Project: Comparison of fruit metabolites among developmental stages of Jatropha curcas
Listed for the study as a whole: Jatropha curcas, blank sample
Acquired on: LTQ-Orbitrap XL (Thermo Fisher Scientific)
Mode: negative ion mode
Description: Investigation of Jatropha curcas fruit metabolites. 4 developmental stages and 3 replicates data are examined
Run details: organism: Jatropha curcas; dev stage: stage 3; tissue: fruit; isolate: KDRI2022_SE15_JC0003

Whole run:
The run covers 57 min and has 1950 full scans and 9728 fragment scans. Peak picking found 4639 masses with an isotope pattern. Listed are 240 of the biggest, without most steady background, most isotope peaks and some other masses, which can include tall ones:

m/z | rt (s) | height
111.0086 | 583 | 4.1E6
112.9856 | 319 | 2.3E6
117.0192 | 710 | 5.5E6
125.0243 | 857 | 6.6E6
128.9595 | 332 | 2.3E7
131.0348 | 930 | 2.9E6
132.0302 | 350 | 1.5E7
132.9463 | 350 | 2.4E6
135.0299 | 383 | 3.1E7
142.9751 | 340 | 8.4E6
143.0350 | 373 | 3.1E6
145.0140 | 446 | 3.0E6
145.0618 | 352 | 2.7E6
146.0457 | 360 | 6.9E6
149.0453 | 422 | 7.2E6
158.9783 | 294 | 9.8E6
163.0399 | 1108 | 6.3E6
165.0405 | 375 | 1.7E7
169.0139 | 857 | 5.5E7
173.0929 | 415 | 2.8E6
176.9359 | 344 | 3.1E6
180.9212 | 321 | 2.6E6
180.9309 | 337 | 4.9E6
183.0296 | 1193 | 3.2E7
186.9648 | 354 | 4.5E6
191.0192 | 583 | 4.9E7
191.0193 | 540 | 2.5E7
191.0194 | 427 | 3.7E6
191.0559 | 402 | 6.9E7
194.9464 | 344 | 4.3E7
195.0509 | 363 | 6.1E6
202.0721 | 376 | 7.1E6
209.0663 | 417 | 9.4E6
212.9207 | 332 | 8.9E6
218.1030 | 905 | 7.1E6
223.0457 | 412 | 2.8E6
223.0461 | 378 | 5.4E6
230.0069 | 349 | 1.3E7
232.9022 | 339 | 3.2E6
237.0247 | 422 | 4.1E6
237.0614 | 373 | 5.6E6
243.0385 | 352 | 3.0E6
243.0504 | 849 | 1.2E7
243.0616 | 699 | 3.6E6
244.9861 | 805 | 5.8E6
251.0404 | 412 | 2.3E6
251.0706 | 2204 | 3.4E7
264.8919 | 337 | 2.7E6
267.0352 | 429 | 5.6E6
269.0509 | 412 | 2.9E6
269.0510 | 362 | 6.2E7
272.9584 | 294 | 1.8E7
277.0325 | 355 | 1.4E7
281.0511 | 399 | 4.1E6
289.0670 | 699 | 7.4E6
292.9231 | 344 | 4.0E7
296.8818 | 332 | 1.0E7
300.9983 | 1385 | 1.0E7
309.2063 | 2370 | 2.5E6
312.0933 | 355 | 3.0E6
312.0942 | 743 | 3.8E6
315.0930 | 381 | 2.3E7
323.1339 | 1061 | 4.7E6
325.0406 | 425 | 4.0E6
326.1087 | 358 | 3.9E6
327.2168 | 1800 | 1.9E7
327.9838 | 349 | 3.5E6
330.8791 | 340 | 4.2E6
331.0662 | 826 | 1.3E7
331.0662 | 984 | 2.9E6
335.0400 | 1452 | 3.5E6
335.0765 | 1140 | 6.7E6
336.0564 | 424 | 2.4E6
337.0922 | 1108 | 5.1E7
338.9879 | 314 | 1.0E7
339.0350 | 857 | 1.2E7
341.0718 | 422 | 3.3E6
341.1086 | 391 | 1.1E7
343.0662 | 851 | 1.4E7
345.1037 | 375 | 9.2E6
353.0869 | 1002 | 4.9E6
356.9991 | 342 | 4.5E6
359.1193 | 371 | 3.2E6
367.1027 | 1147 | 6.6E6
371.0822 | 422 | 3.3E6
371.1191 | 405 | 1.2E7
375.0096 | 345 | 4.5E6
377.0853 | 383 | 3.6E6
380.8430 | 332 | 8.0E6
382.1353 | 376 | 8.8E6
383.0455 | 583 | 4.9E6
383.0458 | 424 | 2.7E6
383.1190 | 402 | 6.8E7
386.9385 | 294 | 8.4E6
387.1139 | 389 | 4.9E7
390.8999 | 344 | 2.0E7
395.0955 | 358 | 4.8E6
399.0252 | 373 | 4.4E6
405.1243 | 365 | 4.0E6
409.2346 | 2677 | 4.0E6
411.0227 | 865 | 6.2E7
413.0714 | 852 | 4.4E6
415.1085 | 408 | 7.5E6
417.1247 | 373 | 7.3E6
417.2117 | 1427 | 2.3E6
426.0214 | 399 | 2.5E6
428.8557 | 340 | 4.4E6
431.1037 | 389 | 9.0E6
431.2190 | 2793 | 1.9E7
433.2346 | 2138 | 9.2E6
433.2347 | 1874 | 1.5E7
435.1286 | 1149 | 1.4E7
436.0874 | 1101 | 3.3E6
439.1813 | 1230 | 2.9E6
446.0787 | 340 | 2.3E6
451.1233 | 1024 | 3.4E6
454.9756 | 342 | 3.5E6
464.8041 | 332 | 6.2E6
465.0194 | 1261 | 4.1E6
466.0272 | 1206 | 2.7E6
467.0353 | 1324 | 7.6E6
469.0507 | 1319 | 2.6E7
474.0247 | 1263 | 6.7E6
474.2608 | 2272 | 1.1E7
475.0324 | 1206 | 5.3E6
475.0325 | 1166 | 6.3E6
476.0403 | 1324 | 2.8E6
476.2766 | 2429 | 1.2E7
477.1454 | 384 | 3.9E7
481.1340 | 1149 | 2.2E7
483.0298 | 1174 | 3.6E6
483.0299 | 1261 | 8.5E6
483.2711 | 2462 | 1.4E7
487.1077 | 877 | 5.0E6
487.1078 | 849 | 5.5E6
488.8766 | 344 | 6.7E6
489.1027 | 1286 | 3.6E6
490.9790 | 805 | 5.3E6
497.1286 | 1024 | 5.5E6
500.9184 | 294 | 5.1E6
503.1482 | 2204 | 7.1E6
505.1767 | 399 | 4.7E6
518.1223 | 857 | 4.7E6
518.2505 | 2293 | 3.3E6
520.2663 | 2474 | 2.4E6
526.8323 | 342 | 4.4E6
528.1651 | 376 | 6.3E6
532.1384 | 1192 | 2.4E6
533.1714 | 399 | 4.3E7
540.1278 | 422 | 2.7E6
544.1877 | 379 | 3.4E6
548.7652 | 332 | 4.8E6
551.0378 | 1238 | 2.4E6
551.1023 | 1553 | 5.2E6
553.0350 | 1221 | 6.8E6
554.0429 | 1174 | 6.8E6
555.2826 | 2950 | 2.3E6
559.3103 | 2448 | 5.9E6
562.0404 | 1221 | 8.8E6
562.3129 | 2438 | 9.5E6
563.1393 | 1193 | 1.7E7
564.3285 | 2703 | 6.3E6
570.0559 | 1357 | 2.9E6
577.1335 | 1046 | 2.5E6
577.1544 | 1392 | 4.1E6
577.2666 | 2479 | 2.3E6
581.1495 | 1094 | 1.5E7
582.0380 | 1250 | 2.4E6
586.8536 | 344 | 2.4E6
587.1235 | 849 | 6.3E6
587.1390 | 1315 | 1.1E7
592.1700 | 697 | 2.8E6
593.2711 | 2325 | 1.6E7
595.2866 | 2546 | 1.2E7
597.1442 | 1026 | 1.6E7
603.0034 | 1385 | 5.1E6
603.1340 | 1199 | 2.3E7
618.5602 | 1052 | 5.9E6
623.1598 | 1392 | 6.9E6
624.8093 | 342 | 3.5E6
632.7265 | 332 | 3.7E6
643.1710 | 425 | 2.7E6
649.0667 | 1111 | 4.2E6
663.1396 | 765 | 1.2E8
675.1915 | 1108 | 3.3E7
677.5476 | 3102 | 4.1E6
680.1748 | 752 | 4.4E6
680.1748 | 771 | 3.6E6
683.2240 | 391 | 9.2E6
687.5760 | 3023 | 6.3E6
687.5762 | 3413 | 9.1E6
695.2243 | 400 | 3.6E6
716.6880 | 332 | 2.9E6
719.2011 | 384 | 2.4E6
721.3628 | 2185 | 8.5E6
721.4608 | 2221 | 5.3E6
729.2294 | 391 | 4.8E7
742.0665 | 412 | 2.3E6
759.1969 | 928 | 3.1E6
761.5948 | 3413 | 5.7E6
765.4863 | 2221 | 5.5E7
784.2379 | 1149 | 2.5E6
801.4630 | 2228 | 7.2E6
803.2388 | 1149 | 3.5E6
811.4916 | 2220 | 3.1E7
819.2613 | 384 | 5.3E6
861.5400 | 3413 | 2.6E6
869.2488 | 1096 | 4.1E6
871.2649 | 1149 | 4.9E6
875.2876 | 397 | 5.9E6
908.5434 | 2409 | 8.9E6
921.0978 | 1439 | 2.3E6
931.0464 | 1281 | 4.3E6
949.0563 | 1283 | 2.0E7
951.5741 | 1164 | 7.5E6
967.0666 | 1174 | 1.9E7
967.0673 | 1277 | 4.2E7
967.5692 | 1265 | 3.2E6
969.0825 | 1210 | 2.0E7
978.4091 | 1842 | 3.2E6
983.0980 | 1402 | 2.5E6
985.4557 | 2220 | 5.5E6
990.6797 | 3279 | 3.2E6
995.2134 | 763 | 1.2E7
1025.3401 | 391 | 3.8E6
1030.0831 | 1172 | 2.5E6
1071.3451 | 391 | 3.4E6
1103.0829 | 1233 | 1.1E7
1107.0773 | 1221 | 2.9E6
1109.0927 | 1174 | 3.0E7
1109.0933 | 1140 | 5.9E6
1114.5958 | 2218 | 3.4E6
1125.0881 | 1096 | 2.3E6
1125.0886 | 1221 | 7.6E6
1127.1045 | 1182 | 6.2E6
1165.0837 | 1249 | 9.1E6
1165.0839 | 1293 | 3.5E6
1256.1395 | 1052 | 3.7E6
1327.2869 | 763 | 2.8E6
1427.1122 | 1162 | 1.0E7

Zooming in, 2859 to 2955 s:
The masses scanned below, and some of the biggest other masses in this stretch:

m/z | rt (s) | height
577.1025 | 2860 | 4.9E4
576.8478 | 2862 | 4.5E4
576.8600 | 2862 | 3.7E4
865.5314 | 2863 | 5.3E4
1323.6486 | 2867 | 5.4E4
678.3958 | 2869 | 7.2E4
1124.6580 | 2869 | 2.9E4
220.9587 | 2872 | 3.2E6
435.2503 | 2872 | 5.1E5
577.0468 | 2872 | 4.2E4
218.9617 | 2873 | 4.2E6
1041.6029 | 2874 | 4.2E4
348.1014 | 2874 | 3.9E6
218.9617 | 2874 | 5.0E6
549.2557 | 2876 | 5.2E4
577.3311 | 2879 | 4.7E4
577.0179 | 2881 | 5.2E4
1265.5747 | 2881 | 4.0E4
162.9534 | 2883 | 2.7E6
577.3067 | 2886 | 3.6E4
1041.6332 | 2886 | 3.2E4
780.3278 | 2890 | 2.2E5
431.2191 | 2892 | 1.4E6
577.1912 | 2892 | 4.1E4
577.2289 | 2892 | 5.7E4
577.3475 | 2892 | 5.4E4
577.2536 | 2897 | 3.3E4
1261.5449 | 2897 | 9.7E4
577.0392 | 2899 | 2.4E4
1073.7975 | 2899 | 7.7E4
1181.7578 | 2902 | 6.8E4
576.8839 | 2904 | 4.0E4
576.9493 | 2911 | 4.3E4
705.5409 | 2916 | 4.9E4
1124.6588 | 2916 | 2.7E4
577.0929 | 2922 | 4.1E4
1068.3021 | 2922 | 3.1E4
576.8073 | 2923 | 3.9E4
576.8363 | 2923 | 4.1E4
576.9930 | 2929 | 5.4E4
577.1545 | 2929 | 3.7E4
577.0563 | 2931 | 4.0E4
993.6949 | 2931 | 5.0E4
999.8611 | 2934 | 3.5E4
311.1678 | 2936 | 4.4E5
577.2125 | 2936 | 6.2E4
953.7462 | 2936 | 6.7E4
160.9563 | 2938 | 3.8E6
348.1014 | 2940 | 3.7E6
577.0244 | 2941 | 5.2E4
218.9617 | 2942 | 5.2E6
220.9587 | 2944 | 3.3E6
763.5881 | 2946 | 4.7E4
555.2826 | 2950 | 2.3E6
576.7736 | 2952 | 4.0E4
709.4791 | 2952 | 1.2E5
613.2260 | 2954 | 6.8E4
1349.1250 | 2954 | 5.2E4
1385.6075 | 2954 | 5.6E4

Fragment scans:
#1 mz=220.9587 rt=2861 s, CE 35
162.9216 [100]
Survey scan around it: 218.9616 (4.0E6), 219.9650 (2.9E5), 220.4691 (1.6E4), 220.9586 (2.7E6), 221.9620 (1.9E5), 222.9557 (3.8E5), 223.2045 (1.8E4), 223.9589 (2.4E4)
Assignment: Ion formula C8H5Cl2O3-; adduct and structure open. What was isolated is the M+2 isotope of that ion.

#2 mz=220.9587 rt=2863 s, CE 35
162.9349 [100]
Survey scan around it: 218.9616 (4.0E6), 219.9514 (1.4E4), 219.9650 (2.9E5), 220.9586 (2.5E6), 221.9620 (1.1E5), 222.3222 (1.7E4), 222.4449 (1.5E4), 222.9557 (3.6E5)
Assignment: [M-H]- of C8H6Cl2O3; best candidate, uncertain: 2,4-Dichlorophenoxyacetic acid, O=C(O)COc1ccc(Cl)cc1Cl. What was isolated is the M+2 isotope of that ion.

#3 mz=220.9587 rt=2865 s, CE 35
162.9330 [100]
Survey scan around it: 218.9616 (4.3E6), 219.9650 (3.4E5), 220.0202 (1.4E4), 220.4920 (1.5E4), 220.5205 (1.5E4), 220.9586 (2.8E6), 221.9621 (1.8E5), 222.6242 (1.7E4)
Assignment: Ion formula C8H5Cl2O3-; adduct and structure open. What was isolated is the M+2 isotope of that ion.

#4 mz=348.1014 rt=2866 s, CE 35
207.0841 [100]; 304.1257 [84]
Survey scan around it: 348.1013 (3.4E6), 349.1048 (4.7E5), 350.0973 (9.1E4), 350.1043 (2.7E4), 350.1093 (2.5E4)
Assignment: [M-H]- of C16H19N3O4S; a weak lead is Ampicillin, CC1(C)SC2C(NC(=O)C(N)c3ccccc3)C(=O)N2C1C(=O)O or something close to it. This scan alone may not settle the call.
Fragment ions: 207.0841 = C12H15OS- loss of C4H3N3O3

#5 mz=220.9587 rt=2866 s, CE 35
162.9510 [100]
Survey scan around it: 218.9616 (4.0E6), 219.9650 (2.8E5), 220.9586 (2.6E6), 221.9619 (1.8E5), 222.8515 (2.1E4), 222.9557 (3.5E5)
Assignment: Ion formula C8H5Cl2O3-; adduct and structure open. What was isolated is the M+2 isotope of that ion.

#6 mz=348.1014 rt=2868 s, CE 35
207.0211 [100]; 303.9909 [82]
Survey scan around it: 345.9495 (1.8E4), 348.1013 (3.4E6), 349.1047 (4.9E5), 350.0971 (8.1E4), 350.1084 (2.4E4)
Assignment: Ion formula probably C16H18N3O4S-. This scan alone may not settle the call. Much of the strong signal is not assigned to this ion.

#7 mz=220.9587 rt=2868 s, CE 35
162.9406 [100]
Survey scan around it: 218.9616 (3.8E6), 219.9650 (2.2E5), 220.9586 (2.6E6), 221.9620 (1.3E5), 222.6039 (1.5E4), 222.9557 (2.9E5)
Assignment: Ion formula probably C8H5Cl2O3-. What was isolated is the M+2 isotope of that ion.

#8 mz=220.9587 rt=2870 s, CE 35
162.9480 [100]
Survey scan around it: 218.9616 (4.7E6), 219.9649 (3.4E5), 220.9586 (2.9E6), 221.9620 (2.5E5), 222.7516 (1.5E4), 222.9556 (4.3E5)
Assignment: Ion formula C8H5Cl2O3-; adduct and structure open. What was isolated is the M+2 isotope of that ion.

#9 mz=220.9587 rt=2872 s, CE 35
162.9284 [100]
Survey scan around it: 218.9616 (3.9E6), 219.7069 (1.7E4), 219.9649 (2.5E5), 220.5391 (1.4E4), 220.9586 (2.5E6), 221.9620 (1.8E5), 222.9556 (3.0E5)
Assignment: Ion formula C8H5Cl2O3-; adduct and structure open. What was isolated is the M+2 isotope of that ion.

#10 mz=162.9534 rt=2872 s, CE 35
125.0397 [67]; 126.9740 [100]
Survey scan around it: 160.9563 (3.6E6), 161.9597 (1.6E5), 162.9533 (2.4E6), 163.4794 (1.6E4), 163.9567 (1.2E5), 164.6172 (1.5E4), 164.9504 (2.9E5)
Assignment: Reads as inorganic or metal-containing ion. This scan alone may not settle the call.

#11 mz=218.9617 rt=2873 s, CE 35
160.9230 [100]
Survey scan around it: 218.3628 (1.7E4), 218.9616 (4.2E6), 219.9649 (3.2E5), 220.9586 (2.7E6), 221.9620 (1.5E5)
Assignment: Ion formula C8H5Cl2O3-; adduct and structure open. This scan alone may not settle the call. Much of the strong signal is not assigned to this ion.

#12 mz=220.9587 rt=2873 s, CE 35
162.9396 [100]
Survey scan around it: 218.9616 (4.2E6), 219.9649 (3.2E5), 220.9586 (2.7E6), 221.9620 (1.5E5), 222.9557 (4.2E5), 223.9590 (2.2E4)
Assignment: Ion formula probably C8H5Cl2O3-. What was isolated is the M+2 isotope of that ion.

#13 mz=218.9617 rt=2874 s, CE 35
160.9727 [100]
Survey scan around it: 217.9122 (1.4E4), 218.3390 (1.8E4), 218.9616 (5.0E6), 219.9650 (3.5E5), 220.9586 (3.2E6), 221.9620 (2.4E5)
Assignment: Ion formula probably C8H5Cl2O3-. Much of the strong signal is not assigned to this ion.

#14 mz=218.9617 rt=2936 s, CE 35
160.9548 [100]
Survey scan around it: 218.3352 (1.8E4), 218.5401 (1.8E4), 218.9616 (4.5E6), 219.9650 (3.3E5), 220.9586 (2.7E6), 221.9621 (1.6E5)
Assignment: Ion formula probably C8H5Cl2O3-. Much of the strong signal is not assigned to this ion.

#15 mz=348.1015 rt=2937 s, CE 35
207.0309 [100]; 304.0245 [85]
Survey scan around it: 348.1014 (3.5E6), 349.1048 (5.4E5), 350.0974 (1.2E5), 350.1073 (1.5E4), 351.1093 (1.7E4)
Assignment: [M-H]- of C16H19N3O4S; a weak lead is Ampicillin, CC1(C)SC2C(NC(=O)C(N)c3ccccc3)C(=O)N2C1C(=O)O or something close to it. This scan alone may not settle the call.

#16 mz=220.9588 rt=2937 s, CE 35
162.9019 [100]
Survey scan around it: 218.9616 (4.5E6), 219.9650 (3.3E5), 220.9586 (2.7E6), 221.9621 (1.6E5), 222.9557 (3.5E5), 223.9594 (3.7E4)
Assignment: Ion formula probably C8H5Cl2O3-. What was isolated is the M+2 isotope of that ion.

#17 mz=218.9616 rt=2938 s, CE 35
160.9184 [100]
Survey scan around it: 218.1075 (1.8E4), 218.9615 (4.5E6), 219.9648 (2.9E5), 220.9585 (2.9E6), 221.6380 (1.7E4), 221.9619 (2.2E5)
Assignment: Ion formula probably C8H5Cl2O3-. This scan alone may not settle the call. Much of the strong signal is not assigned to this ion.

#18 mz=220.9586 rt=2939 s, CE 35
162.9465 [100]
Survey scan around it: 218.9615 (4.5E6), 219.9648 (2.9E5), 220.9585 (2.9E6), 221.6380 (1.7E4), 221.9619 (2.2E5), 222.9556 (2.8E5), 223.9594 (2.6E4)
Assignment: Ion formula C8H5Cl2O3-; adduct and structure open. What was isolated is the M+2 isotope of that ion.

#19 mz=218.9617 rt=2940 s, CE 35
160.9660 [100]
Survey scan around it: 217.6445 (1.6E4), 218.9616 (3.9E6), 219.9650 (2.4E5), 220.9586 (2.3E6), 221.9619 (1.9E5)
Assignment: Ion formula probably C8H5Cl2O3-. Much of the strong signal is not assigned to this ion.

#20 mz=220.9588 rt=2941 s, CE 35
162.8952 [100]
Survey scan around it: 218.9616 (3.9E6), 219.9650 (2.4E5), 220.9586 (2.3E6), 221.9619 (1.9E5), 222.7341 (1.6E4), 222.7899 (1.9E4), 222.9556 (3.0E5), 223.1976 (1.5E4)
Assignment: Ion formula probably C8H5Cl2O3-. What was isolated is the M+2 isotope of that ion.

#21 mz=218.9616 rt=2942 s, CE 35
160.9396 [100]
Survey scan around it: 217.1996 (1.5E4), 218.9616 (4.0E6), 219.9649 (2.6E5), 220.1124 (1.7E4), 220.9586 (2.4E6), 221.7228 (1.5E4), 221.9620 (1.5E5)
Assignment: Ion formula C8H5Cl2O3-; adduct and structure open. This scan alone may not settle the call. Much of the strong signal is not assigned to this ion.

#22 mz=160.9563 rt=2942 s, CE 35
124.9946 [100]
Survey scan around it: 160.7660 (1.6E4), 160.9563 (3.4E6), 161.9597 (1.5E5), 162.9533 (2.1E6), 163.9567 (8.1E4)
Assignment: Ion formula probably C6H3Cl2O-. May be an in-source fragment. Much of the strong signal is not assigned to this ion.

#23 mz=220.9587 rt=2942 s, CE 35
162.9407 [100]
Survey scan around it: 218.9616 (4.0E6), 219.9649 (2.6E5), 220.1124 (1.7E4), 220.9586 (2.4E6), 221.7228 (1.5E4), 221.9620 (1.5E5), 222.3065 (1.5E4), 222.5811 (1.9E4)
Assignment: Ion formula probably C8H5Cl2O3-. What was isolated is the M+2 isotope of that ion.

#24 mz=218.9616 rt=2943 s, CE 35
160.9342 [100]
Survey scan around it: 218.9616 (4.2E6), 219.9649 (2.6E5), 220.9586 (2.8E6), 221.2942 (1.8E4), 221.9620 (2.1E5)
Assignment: Ion formula probably C8H5Cl2O3-. Much of the strong signal is not assigned to this ion.

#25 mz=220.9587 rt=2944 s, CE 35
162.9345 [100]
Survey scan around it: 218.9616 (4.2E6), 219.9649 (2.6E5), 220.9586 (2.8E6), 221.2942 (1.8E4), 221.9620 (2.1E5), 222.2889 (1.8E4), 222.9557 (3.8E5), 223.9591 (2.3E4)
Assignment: [M-H]- of C8H6Cl2O3; best candidate, uncertain: 2,4-Dichlorophenoxyacetic acid, O=C(O)COc1ccc(Cl)cc1Cl. What was isolated is the M+2 isotope of that ion.

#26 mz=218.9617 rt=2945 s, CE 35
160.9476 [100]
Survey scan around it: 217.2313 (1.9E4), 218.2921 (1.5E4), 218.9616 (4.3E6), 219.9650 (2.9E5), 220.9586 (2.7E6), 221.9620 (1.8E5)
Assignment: Ion formula C8H5Cl2O3-; adduct and structure open. This scan alone may not settle the call. Much of the strong signal is not assigned to this ion.

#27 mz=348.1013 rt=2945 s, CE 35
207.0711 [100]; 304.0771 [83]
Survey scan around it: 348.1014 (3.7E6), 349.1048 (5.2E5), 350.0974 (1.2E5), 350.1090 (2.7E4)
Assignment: Ion formula probably C16H18N3O4S-. This scan alone may not settle the call.

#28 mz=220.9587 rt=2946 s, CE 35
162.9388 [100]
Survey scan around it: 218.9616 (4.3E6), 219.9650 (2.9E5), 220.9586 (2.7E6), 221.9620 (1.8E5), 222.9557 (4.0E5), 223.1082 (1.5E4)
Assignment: Ion formula C8H5Cl2O3-; adduct and structure open. What was isolated is the M+2 isotope of that ion.

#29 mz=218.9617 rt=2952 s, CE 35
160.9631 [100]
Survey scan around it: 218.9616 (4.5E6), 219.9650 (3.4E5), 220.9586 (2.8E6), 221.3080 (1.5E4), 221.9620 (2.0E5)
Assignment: Ion formula C8H5Cl2O3-; adduct and structure open. Much of the strong signal is not assigned to this ion.

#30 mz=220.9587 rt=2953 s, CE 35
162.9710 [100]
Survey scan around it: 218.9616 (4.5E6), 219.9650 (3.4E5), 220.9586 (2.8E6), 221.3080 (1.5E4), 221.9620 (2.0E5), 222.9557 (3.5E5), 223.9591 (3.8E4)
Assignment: [M-H]- of C8H6Cl2O3; best candidate, uncertain: 2,4-Dichlorophenoxyacetic acid, O=C(O)COc1ccc(Cl)cc1Cl. What was isolated is the M+2 isotope of that ion.

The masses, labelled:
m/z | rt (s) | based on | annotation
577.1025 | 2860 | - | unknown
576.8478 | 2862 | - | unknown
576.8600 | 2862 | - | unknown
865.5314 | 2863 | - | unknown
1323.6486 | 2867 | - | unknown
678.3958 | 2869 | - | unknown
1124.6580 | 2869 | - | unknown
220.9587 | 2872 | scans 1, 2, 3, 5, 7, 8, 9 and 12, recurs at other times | perhaps an isotope peak of C8H5Cl2O3- (perhaps background, or a peak's tail)
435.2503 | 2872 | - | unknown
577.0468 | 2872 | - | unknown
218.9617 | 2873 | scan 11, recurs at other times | probably C8H5Cl2O3- (the spectrum may be mixed) (perhaps background, or a peak's tail)
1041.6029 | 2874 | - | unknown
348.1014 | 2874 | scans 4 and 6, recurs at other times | tentatively Ampicillin or an isomer, C16H19N3O4S [M-H]- (perhaps background, or a peak's tail)
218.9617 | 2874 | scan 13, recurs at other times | tentatively C8H5Cl2O3- (the spectrum may be mixed) (perhaps background, or a peak's tail)
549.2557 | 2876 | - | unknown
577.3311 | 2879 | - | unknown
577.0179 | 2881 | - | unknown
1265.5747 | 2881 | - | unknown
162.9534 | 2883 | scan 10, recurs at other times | probably an inorganic or metal-containing ion (perhaps background, or a peak's tail)
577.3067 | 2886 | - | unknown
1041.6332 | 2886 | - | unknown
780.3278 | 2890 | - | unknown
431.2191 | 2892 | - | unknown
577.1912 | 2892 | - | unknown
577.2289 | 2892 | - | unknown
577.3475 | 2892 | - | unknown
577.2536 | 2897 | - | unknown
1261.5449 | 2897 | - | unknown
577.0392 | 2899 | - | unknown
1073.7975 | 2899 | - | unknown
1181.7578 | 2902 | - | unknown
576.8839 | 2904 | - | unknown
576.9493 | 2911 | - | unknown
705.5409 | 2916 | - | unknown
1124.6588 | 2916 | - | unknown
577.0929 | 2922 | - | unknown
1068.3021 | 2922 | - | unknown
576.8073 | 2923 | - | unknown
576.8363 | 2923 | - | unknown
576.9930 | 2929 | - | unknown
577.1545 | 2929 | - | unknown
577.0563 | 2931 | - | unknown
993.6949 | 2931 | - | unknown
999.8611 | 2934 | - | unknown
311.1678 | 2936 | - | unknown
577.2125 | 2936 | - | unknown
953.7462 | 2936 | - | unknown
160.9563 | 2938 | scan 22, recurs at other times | tentatively C6H3Cl2O- (the spectrum may be mixed) (perhaps background, or a peak's tail)
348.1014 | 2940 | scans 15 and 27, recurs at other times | tentatively Ampicillin or an isomer, C16H19N3O4S [M-H]- (perhaps background, or a peak's tail)
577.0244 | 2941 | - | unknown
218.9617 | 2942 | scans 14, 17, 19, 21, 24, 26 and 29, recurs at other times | tentatively C8H5Cl2O3- (the spectrum may be mixed) (perhaps background, or a peak's tail)
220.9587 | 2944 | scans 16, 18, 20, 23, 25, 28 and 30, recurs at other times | perhaps an isotope peak of C8H5Cl2O3- (perhaps background, or a peak's tail)
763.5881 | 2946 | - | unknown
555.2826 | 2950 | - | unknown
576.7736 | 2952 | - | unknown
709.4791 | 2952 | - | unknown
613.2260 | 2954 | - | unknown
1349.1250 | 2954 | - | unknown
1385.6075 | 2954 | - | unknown